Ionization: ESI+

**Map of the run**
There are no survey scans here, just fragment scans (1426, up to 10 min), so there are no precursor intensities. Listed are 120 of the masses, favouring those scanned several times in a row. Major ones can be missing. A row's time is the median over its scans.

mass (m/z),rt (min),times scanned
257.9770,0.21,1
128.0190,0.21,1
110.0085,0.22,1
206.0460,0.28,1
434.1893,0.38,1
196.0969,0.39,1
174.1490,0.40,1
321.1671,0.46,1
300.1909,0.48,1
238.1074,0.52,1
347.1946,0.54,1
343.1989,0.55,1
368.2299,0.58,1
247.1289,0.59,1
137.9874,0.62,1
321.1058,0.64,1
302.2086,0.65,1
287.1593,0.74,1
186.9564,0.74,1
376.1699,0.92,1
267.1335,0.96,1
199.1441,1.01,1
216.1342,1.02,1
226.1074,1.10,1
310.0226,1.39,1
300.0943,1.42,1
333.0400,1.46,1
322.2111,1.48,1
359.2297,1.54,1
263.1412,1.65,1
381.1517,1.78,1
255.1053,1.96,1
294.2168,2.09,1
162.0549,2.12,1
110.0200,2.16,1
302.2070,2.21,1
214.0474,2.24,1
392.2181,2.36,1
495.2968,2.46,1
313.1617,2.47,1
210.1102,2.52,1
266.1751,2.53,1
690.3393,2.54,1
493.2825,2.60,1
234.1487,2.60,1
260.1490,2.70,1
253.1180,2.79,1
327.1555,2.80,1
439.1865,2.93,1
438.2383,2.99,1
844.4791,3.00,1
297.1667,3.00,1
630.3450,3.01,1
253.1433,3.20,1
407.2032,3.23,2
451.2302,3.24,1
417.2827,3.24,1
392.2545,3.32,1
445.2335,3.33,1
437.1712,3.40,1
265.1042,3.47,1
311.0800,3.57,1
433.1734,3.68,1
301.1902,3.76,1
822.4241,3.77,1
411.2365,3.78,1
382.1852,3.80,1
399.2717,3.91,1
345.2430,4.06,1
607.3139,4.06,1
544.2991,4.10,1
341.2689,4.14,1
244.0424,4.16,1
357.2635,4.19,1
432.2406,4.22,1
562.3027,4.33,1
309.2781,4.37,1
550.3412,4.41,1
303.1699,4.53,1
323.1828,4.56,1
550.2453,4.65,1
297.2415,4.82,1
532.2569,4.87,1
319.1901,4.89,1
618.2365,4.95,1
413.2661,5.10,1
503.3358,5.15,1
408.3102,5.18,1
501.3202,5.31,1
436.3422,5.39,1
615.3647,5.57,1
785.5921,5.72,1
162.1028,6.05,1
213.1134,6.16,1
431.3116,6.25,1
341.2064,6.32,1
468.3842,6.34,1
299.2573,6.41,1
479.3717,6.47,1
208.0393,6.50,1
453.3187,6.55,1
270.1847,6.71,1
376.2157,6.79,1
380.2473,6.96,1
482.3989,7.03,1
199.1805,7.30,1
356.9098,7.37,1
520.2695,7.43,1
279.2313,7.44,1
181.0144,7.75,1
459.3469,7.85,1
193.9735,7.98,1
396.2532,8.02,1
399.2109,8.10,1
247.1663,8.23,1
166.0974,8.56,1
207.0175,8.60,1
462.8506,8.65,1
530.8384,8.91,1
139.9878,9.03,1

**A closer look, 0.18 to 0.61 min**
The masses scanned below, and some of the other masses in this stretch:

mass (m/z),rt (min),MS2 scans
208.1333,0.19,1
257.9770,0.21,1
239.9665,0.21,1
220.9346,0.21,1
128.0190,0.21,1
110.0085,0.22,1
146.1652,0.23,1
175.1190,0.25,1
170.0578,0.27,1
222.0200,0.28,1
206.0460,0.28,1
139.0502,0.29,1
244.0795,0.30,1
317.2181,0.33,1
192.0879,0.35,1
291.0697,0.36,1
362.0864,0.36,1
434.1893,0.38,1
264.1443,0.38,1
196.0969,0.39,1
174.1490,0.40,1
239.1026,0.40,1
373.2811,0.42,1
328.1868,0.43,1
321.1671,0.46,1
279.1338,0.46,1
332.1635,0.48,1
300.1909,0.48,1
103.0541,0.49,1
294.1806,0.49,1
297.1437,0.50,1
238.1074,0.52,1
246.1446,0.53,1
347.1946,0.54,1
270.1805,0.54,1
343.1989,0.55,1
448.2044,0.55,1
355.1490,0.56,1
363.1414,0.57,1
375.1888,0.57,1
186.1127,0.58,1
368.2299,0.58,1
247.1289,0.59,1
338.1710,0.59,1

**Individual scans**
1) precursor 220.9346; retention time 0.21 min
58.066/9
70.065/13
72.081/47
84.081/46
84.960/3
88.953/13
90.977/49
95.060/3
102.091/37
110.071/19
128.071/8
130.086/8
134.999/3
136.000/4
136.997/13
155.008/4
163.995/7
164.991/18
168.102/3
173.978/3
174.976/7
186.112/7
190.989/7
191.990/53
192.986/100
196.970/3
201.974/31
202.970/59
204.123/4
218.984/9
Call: No confident match or formula.

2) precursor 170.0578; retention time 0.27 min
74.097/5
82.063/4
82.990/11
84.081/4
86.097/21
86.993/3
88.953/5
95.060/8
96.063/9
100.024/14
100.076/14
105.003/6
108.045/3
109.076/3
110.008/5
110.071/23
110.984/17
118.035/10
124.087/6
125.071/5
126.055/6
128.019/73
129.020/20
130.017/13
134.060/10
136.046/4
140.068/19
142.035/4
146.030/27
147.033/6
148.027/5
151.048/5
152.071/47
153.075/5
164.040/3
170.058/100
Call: Best ion formula, uncertain: C6H13KNO2+. This ion alone may not settle the call.

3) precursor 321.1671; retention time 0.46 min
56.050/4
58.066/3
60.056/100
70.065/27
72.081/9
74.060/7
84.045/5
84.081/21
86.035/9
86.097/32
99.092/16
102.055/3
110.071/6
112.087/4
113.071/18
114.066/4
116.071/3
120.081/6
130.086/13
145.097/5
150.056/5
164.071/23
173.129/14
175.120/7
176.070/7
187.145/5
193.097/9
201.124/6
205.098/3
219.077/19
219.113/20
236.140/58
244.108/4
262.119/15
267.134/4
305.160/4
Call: Small ions: 130.086 C6H12NO2+, 120.081 C8H10N+, 113.071 C5H9N2O+, 99.092 C5H11N2+, 86.097 C5H12N+, 84.081 C5H10N+, 84.045 C4H6NO+, 74.060 C3H8NO+, 72.081 C4H10N+, 70.065 C4H8N+. Commonly read as 86.097 (leucine or isoleucine immonium), 84.081 (lysine or pipecolate immonium), 70.065 (proline immonium), though other structures fit. Tentative formulas, best first: C14H21N6O3+, score 0.23.

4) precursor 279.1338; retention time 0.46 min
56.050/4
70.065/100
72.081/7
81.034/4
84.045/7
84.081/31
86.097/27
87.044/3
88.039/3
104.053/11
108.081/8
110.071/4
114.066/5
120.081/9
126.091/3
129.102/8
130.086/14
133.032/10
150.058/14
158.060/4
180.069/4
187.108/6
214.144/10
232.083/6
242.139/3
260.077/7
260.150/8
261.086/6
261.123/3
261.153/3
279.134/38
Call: [M+H]+ of C14H18N2O4; a weak lead is prolyltyrosine, O=C(O)C(Cc1ccc(O)cc1)NC(=O)C1CCCN1 or something close to it. Class: Carboxylic acids and derivatives.
Peaks: 279.134 = C14H19N2O4+ (precursor) | 187.108 = C8H15N2O3+ loss of C6H4O | 130.086 = C6H12NO2+ | 129.102 = C6H13N2O+ | 120.081 = C8H10N+ | 108.081 = C7H10N+ | 86.097 = C5H12N+ | 84.081 = C5H10N+ | 84.045 = C4H6NO+ | 72.081 = C4H10N+ | 70.065 = C4H8N+ | 56.050 = C3H6N+

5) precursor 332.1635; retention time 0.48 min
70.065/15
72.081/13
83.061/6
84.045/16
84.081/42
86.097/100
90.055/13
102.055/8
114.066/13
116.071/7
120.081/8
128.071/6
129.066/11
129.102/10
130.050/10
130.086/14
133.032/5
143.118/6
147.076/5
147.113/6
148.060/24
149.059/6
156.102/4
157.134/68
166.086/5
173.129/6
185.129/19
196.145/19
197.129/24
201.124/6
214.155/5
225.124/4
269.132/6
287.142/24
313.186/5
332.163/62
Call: Precursor loses CH3NO to 287.142. Small ions: 157.134 C8H17N2O+, 147.113 C6H15N2O2+, 130.086 C6H12NO2+, 130.050 C5H8NO3+, 129.066 C5H9N2O2+, 128.071 C6H10NO2+, 120.081 C8H10N+, 116.071 C5H10NO2+, 114.066 C4H8N3O+, 102.055 C4H8NO2+, 90.055 C3H8NO2+, 86.097 C5H12N+, 84.081 C5H10N+, 84.045 C4H6NO+, 83.061 C4H7N2+, 72.081 C4H10N+, 70.065 C4H8N+. Commonly read as 86.097 (leucine or isoleucine immonium), 84.081 (lysine or pipecolate immonium), 84.045 (glutamate or glutamine fragment), though other structures fit. Tentative formulas, best first: C14H26N3O4S+, score 0.42.

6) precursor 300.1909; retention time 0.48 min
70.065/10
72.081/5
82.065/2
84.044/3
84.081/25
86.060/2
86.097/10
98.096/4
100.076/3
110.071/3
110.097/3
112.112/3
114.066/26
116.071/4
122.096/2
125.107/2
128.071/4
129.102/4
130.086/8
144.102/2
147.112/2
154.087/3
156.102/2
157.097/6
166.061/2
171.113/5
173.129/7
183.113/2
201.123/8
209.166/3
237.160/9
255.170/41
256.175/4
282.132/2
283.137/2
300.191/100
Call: Best ion formula, uncertain: C14H26N3O4+. This scan alone may not settle the call.
Peaks: 300.191 = C14H26N3O4+ (precursor) | 255.170 = C13H23N2O3+ loss of CH3NO | 237.160 = C13H21N2O2+ loss of CH5NO2 | 209.166 = C12H21N2O+ loss of C2H5NO3 | 201.123 = C9H17N2O3+ loss of C5H9NO | 183.113 = C9H15N2O2+ | 173.129 = C8H17N2O2+ | 171.113 = C8H15N2O2+ | 157.097 = C7H13N2O2+ | 156.102 = C8H14NO2+ | 154.087 = C8H12NO2+ | 147.112 = C6H15N2O2+ | 144.102 = C7H14NO2+ | 130.086 = C6H12NO2+ | 129.102 = C6H13N2O+ | 128.071 = C6H10NO2+ | 125.107 = C7H13N2+ | 122.096 = C8H12N+ | 114.066 = C4H8N3O+ | 112.112 = C7H14N+ | 110.097 = C7H12N+ | 110.071 = C5H8N3+ | 100.076 = C5H10NO+ | 98.096 = C6H12N+ | 86.097 = C5H12N+ | 86.060 = C4H8NO+ | 84.081 = C5H10N+ | 84.044 = C4H6NO+ | 82.065 = C5H8N+ | 72.081 = C4H10N+ | 70.065 = C4H8N+
Chance of each structure for C14H25N3O4 [M+H]+: Ile-Pro-Ala, CCC(C)C(N)C(=O)N1CCCC1C(=O)NC(C)C(=O)O: 9% | Leu-Pro-Ala, CC(C)CC(N)C(=O)N1CCCC1C(=O)NC(C)C(=O)O: 6% | not listed: 85%

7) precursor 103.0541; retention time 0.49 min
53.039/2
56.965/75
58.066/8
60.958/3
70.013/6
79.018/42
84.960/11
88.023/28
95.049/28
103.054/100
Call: Best ion formula, uncertain: C8H7+. Possibly formed in the source. Some main peaks are unassigned, so the spectrum may be mixed.

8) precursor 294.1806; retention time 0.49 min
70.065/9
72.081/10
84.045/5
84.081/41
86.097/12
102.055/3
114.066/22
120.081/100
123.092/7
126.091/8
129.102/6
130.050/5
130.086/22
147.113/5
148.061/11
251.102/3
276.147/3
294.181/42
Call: C15H24N3O3+; most likely C15H23N3O3 as [M+H]+. No structure assigned. Class: Carboxylic acids and derivatives.
Peaks: 294.181 = C15H24N3O3+ (precursor) | 147.113 = C6H15N2O2+ | 130.086 = C6H12NO2+ | 130.050 = C5H8NO3+ | 129.102 = C6H13N2O+ | 126.091 = C7H12NO+ | 123.092 = C7H11N2+ | 120.081 = C8H10N+ | 114.066 = C4H8N3O+ | 86.097 = C5H12N+ | 84.081 = C5H10N+ | 84.045 = C4H6NO+ | 72.081 = C4H10N+ | 70.065 = C4H8N+
Chance of each structure for C15H23N3O3 [M+H]+: phenylalanyllysine, NCCCCC(NC(=O)C(N)Cc1ccccc1)C(=O)O: 14% | Lysylphenylalanine, NCCCCC(N)C(=O)NC(Cc1ccccc1)C(=O)O: 4% | not listed: 82%

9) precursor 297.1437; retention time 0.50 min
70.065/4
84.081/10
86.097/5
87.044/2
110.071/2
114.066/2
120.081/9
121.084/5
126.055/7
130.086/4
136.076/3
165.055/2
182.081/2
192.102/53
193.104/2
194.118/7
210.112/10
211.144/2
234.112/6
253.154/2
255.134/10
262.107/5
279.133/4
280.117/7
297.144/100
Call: C14H21N2O5+; most likely C14H20N2O5 as [M+H]+. No structure assigned. This scan alone may not settle the call.
Peaks: 297.144 = C14H21N2O5+ (precursor) | 280.117 = C14H18NO5+ loss of NH3 | 279.133 = C14H19N2O4+ loss of H2O | 262.107 = C14H16NO4+ loss of H2O + NH3 | 255.134 = C12H19N2O4+ loss of C2H2O | 234.112 = C13H16NO3+ loss of CH5NO2 | 210.112 = C11H16NO3+ loss of C3H5NO2 | 194.118 = C11H16NO2+ | 192.102 = C11H14NO2+ | 136.076 = C8H10NO+ | 130.086 = C6H12NO2+ | 126.055 = C6H8NO2+ | 120.081 = C8H10N+ | 87.044 = C4H7O2+ | 86.097 = C5H12N+ | 84.081 = C5H10N+ | 70.065 = C4H8N+
Chance of each structure for C14H20N2O5 [M+H]+: CC(=O)NC(CCCCn1cc(O)c(=O)cc1C)C(=O)O (in silico): 6% | CC(=O)NC(CCCCn1ccc(=O)c(O)c1C)C(=O)O (in silico): 4% | CC(=O)NC(CCCCNCC(=O)c1ccco1)C(=O)O (in silico): 3% | not listed: 87%

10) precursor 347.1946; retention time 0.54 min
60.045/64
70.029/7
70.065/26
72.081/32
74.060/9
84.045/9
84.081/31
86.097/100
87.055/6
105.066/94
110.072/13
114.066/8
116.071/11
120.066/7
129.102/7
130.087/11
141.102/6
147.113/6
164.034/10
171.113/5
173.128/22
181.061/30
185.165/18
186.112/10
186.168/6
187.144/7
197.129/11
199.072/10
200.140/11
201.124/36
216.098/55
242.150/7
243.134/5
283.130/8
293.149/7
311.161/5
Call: [M+H]+ of C14H26N4O6; a weak lead is Ser-Gln-Ile, CCC(C)C(NC(=O)C(CCC(N)=O)NC(=O)C(N)CO)C(=O)O or something close to it. Class: Carboxylic acids and derivatives.
Peaks: 283.130 = C13H19N2O5+ | 243.134 = C11H19N2O4+ | 242.150 = C11H20N3O3+ | 216.098 = C8H14N3O4+ | 201.124 = C9H17N2O3+ | 200.140 = C9H18N3O2+ | 199.072 = C8H11N2O4+ | 197.129 = C10H17N2O2+ | 187.144 = C9H19N2O2+ | 185.165 = C10H21N2O+ | 181.061 = C8H9N2O3+ | 173.128 = C8H17N2O2+ | 171.113 = C8H15N2O2+ | 164.034 = C8H6NO3+ | 147.113 = C6H15N2O2+ | 141.102 = C7H13N2O+ | 130.087 = C6H12NO2+ | 129.102 = C6H13N2O+ | 120.066 = C4H10NO3+ | 116.071 = C5H10NO2+ | 114.066 = C4H8N3O+ | 110.072 = C5H8N3+ | 105.066 = C3H9N2O2+ | 87.055 = C3H7N2O+ | 86.097 = C5H12N+ | 84.081 = C5H10N+ | 84.045 = C4H6NO+ | 74.060 = C3H8NO+ | 72.081 = C4H10N+ | 70.065 = C4H8N+ | 70.029 = C3H4NO+ | 60.045 = C2H6NO+
Chance of each structure for C14H26N4O6 [M+H]+: Ser-Gln-Ile, CCC(C)C(NC(=O)C(CCC(N)=O)NC(=O)C(N)CO)C(=O)O: 13% | Ser-Gln-Leu, CC(C)CC(NC(=O)C(CCC(N)=O)NC(=O)C(N)CO)C(=O)O: 10% | not listed: 77%

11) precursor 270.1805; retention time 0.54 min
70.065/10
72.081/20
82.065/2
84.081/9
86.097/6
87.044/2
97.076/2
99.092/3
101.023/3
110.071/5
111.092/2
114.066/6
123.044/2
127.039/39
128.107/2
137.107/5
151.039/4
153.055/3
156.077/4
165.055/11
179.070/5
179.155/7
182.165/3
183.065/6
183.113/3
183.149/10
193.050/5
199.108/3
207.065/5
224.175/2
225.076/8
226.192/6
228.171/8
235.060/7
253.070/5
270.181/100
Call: Precursor loses C2H2O to 228.171, CO2 to 226.192. Small ions: 156.077 C6H10N3O2+, 153.055 C8H9O3+, 137.107 C8H13N2+, 111.092 C6H11N2+, 110.071 C5H8N3+, 101.023 C4H5O3+, 99.092 C5H11N2+, 97.076 C5H9N2+, 87.044 C4H7O2+, 86.097 C5H12N+, 84.081 C5H10N+, 82.065 C5H8N+, 72.081 C4H10N+, 70.065 C4H8N+. Commonly read as 86.097 (leucine or isoleucine immonium), 84.081 (lysine or pipecolate immonium), 70.065 (proline immonium), though other structures fit.

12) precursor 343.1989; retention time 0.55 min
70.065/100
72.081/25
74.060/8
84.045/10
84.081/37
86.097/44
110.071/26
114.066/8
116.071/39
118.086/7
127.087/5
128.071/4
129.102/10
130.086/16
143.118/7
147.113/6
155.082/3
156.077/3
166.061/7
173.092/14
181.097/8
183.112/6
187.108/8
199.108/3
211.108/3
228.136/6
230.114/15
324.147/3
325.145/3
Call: C15H27N4O5+; most likely C15H26N4O5 as [M+H]+. No structure assigned. This scan alone may not settle the call.
Peaks: 230.114 = C9H16N3O4+ | 187.108 = C8H15N2O3+ | 183.112 = C9H15N2O2+ | 181.097 = C9H13N2O2+ | 173.092 = C7H13N2O3+ | 166.061 = C7H8N3O2+ | 147.113 = C6H15N2O2+ | 143.118 = C7H15N2O+ | 130.086 = C6H12NO2+ | 129.102 = C6H13N2O+ | 127.087 = C6H11N2O+ | 118.086 = C5H12NO2+ | 116.071 = C5H10NO2+ | 114.066 = C4H8N3O+ | 110.071 = C5H8N3+ | 86.097 = C5H12N+ | 84.081 = C5H10N+ | 84.045 = C4H6NO+ | 74.060 = C3H8NO+ | 72.081 = C4H10N+ | 70.065 = C4H8N+
Chance of each structure for C15H26N4O5 [M+H]+: Leu-Asn-Pro, CC(C)CC(N)C(=O)NC(CC(N)=O)C(=O)N1CCCC1C(=O)O: 5% | Gln-Val-Pro, CC(C)C(NC(=O)C(N)CCC(N)=O)C(=O)N1CCCC1C(=O)O: 3% | Asn-Ile-Pro, CCC(C)C(NC(=O)C(N)CC(N)=O)C(=O)N1CCCC1C(=O)O: 3% | not listed: 89%

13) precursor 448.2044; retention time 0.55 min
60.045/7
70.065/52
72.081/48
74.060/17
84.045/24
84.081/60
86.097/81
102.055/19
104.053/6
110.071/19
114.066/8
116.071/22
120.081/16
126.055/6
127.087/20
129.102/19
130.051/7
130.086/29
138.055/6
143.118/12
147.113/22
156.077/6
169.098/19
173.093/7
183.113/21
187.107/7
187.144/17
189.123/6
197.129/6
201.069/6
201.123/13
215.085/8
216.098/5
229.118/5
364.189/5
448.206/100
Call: Best ion formula, uncertain: C17H30N5O9+. This ion alone may not settle the call.
Peaks: 448.206 = C17H30N5O9+ (precursor) | 229.118 = C10H17N2O4+ | 216.098 = C8H14N3O4+ | 201.123 = C9H17N2O3+ | 197.129 = C10H17N2O2+ | 189.123 = C8H17N2O3+ | 187.144 = C9H19N2O2+ | 187.107 = C8H15N2O3+ | 183.113 = C9H15N2O2+ | 173.093 = C7H13N2O3+ | 169.098 = C8H13N2O2+ | 156.077 = C6H10N3O2+ | 147.113 = C6H15N2O2+ | 143.118 = C7H15N2O+ | 138.055 = C7H8NO2+ | 130.086 = C6H12NO2+ | 130.051 = C5H8NO3+ | 129.102 = C6H13N2O+ | 127.087 = C6H11N2O+ | 126.055 = C6H8NO2+ | 120.081 = C8H10N+ | 116.071 = C5H10NO2+ | 114.066 = C4H8N3O+ | 110.071 = C5H8N3+ | 102.055 = C4H8NO2+ | 86.097 = C5H12N+ | 84.081 = C5H10N+ | 84.045 = C4H6NO+ | 74.060 = C3H8NO+ | 72.081 = C4H10N+ | 70.065 = C4H8N+ | 60.045 = C2H6NO+

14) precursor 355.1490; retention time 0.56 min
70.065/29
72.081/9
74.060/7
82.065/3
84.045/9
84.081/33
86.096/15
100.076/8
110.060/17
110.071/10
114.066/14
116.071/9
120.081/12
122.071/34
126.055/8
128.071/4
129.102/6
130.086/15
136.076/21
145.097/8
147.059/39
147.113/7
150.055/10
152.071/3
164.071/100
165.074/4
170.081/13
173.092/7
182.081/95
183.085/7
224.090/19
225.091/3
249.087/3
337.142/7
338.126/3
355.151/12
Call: Best ion formula, uncertain: C16H23N2O7+. This scan alone may not settle the call.
Peaks: 355.151 = C16H23N2O7+ (precursor) | 337.142 = C16H21N2O6+ loss of H2O | 182.081 = C9H12NO3+ | 173.092 = C7H13N2O3+ | 170.081 = C8H12NO3+ | 164.071 = C9H10NO2+ | 150.055 = C8H8NO2+ | 147.113 = C6H15N2O2+ | 145.097 = C6H13N2O2+ | 136.076 = C8H10NO+ | 130.086 = C6H12NO2+ | 129.102 = C6H13N2O+ | 126.055 = C6H8NO2+ | 120.081 = C8H10N+ | 116.071 = C5H10NO2+ | 110.060 = C6H8NO+ | 100.076 = C5H10NO+ | 86.096 = C5H12N+ | 84.081 = C5H10N+ | 84.045 = C4H6NO+ | 74.060 = C3H8NO+ | 72.081 = C4H10N+ | 70.065 = C4H8N+

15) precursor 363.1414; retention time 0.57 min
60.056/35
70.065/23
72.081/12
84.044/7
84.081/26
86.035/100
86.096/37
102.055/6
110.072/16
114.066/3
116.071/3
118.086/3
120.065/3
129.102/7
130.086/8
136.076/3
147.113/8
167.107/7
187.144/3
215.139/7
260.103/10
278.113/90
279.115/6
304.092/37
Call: Small ions: 147.113 C6H15N2O2+, 102.055 C4H8NO2+, 86.096 C5H12N+, 84.081 C5H10N+, 84.044 C4H6NO+, 72.081 C4H10N+, 70.065 C4H8N+. Commonly read as 86.096 (leucine or isoleucine immonium), 84.081 (lysine or pipecolate immonium), 70.065 (proline immonium), though other structures fit. Tentative formulas, best first: C15H19N6O5+, score 0.24.

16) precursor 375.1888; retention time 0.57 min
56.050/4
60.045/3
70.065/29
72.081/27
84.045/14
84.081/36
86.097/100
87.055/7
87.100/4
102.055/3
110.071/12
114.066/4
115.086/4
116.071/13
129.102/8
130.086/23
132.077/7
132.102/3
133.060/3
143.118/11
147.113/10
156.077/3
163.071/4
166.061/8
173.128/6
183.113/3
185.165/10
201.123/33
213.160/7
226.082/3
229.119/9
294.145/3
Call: C15H27N4O7+; most likely C15H26N4O7 as [M+H]+. No structure assigned. This scan alone may not settle the call.
Peaks: 229.119 = C10H17N2O4+ | 213.160 = C11H21N2O2+ | 201.123 = C9H17N2O3+ | 185.165 = C10H21N2O+ | 173.128 = C8H17N2O2+ | 166.061 = C7H8N3O2+ | 147.113 = C6H15N2O2+ | 143.118 = C7H15N2O+ | 132.077 = C4H10N3O2+ | 130.086 = C6H12NO2+ | 129.102 = C6H13N2O+ | 116.071 = C5H10NO2+ | 110.071 = C5H8N3+ | 87.055 = C3H7N2O+ | 86.097 = C5H12N+ | 84.081 = C5H10N+ | 84.045 = C4H6NO+ | 72.081 = C4H10N+ | 70.065 = C4H8N+

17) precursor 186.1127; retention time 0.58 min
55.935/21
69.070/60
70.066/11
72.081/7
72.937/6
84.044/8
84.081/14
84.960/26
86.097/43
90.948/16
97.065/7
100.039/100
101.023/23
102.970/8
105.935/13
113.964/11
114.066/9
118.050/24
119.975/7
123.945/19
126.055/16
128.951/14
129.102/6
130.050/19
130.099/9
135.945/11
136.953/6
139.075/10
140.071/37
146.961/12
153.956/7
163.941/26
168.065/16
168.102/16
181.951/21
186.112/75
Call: Best ion formula, uncertain: C9H16NO3+.
Peaks: 186.112 = C9H16NO3+ (precursor) | 168.102 = C9H14NO2+ loss of H2O | 140.071 = C7H10NO2+ loss of C2H6O | 139.075 = C8H11O2+ loss of CH5NO | 130.050 = C5H8NO3+ loss of C4H8 | 126.055 = C6H8NO2+ loss of C3H8O | 118.050 = C4H8NO3+ loss of C5H8 | 101.023 = C4H5O3+ loss of C5H11N | 100.039 = C4H6NO2+ loss of C5H10O | 97.065 = C6H9O+ loss of C3H7NO2 | 86.097 = C5H12N+ | 84.081 = C5H10N+ | 84.044 = C4H6NO+ | 72.081 = C4H10N+ | 70.066 = C4H8N+ | 69.070 = C5H9+

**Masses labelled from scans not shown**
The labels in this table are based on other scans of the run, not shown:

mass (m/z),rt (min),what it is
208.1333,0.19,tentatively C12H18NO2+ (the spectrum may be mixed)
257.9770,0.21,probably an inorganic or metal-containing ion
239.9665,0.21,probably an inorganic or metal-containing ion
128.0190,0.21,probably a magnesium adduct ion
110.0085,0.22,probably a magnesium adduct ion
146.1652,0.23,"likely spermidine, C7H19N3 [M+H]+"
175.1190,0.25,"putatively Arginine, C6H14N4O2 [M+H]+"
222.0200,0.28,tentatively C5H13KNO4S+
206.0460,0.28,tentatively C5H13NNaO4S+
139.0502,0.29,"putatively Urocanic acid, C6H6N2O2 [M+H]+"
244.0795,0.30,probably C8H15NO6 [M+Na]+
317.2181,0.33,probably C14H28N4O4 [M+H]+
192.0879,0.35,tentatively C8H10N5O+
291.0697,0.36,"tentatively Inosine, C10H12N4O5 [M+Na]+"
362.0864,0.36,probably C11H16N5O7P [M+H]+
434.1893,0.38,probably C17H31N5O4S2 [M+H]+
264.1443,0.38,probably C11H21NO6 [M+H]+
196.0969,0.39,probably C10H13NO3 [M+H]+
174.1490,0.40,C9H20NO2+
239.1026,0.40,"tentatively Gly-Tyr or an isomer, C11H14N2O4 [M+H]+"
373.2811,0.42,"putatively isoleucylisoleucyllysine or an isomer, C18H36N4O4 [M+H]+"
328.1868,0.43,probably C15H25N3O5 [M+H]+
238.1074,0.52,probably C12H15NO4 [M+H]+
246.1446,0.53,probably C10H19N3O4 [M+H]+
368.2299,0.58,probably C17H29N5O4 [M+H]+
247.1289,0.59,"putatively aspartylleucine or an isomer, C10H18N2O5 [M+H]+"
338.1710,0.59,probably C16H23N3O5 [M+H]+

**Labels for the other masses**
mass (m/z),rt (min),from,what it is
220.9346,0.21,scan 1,unknown
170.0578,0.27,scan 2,tentatively C6H13KNO2+
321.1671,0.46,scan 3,unknown
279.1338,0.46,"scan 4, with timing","tentatively prolyltyrosine or an isomer, C14H18N2O4 [M+H]+, though it may just be [M+H-H2O]+ of the molecule that gives 297.1437 (C14H20N2O5)"
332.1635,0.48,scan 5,unknown
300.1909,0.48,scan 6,tentatively C14H26N3O4+
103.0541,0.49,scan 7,tentatively C8H7+ (the spectrum may be mixed)
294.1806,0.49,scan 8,probably C15H23N3O3 [M+H]+
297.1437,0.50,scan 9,probably C14H20N2O5 [M+H]+
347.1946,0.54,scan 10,"tentatively Ser-Gln-Ile or an isomer, C14H26N4O6 [M+H]+"
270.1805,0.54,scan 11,unknown
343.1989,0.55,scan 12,probably C15H26N4O5 [M+H]+
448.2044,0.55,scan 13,tentatively C17H30N5O9+
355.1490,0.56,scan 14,tentatively C16H23N2O7+
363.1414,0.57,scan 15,unknown
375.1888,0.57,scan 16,probably C15H26N4O7 [M+H]+
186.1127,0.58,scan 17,tentatively C9H16NO3+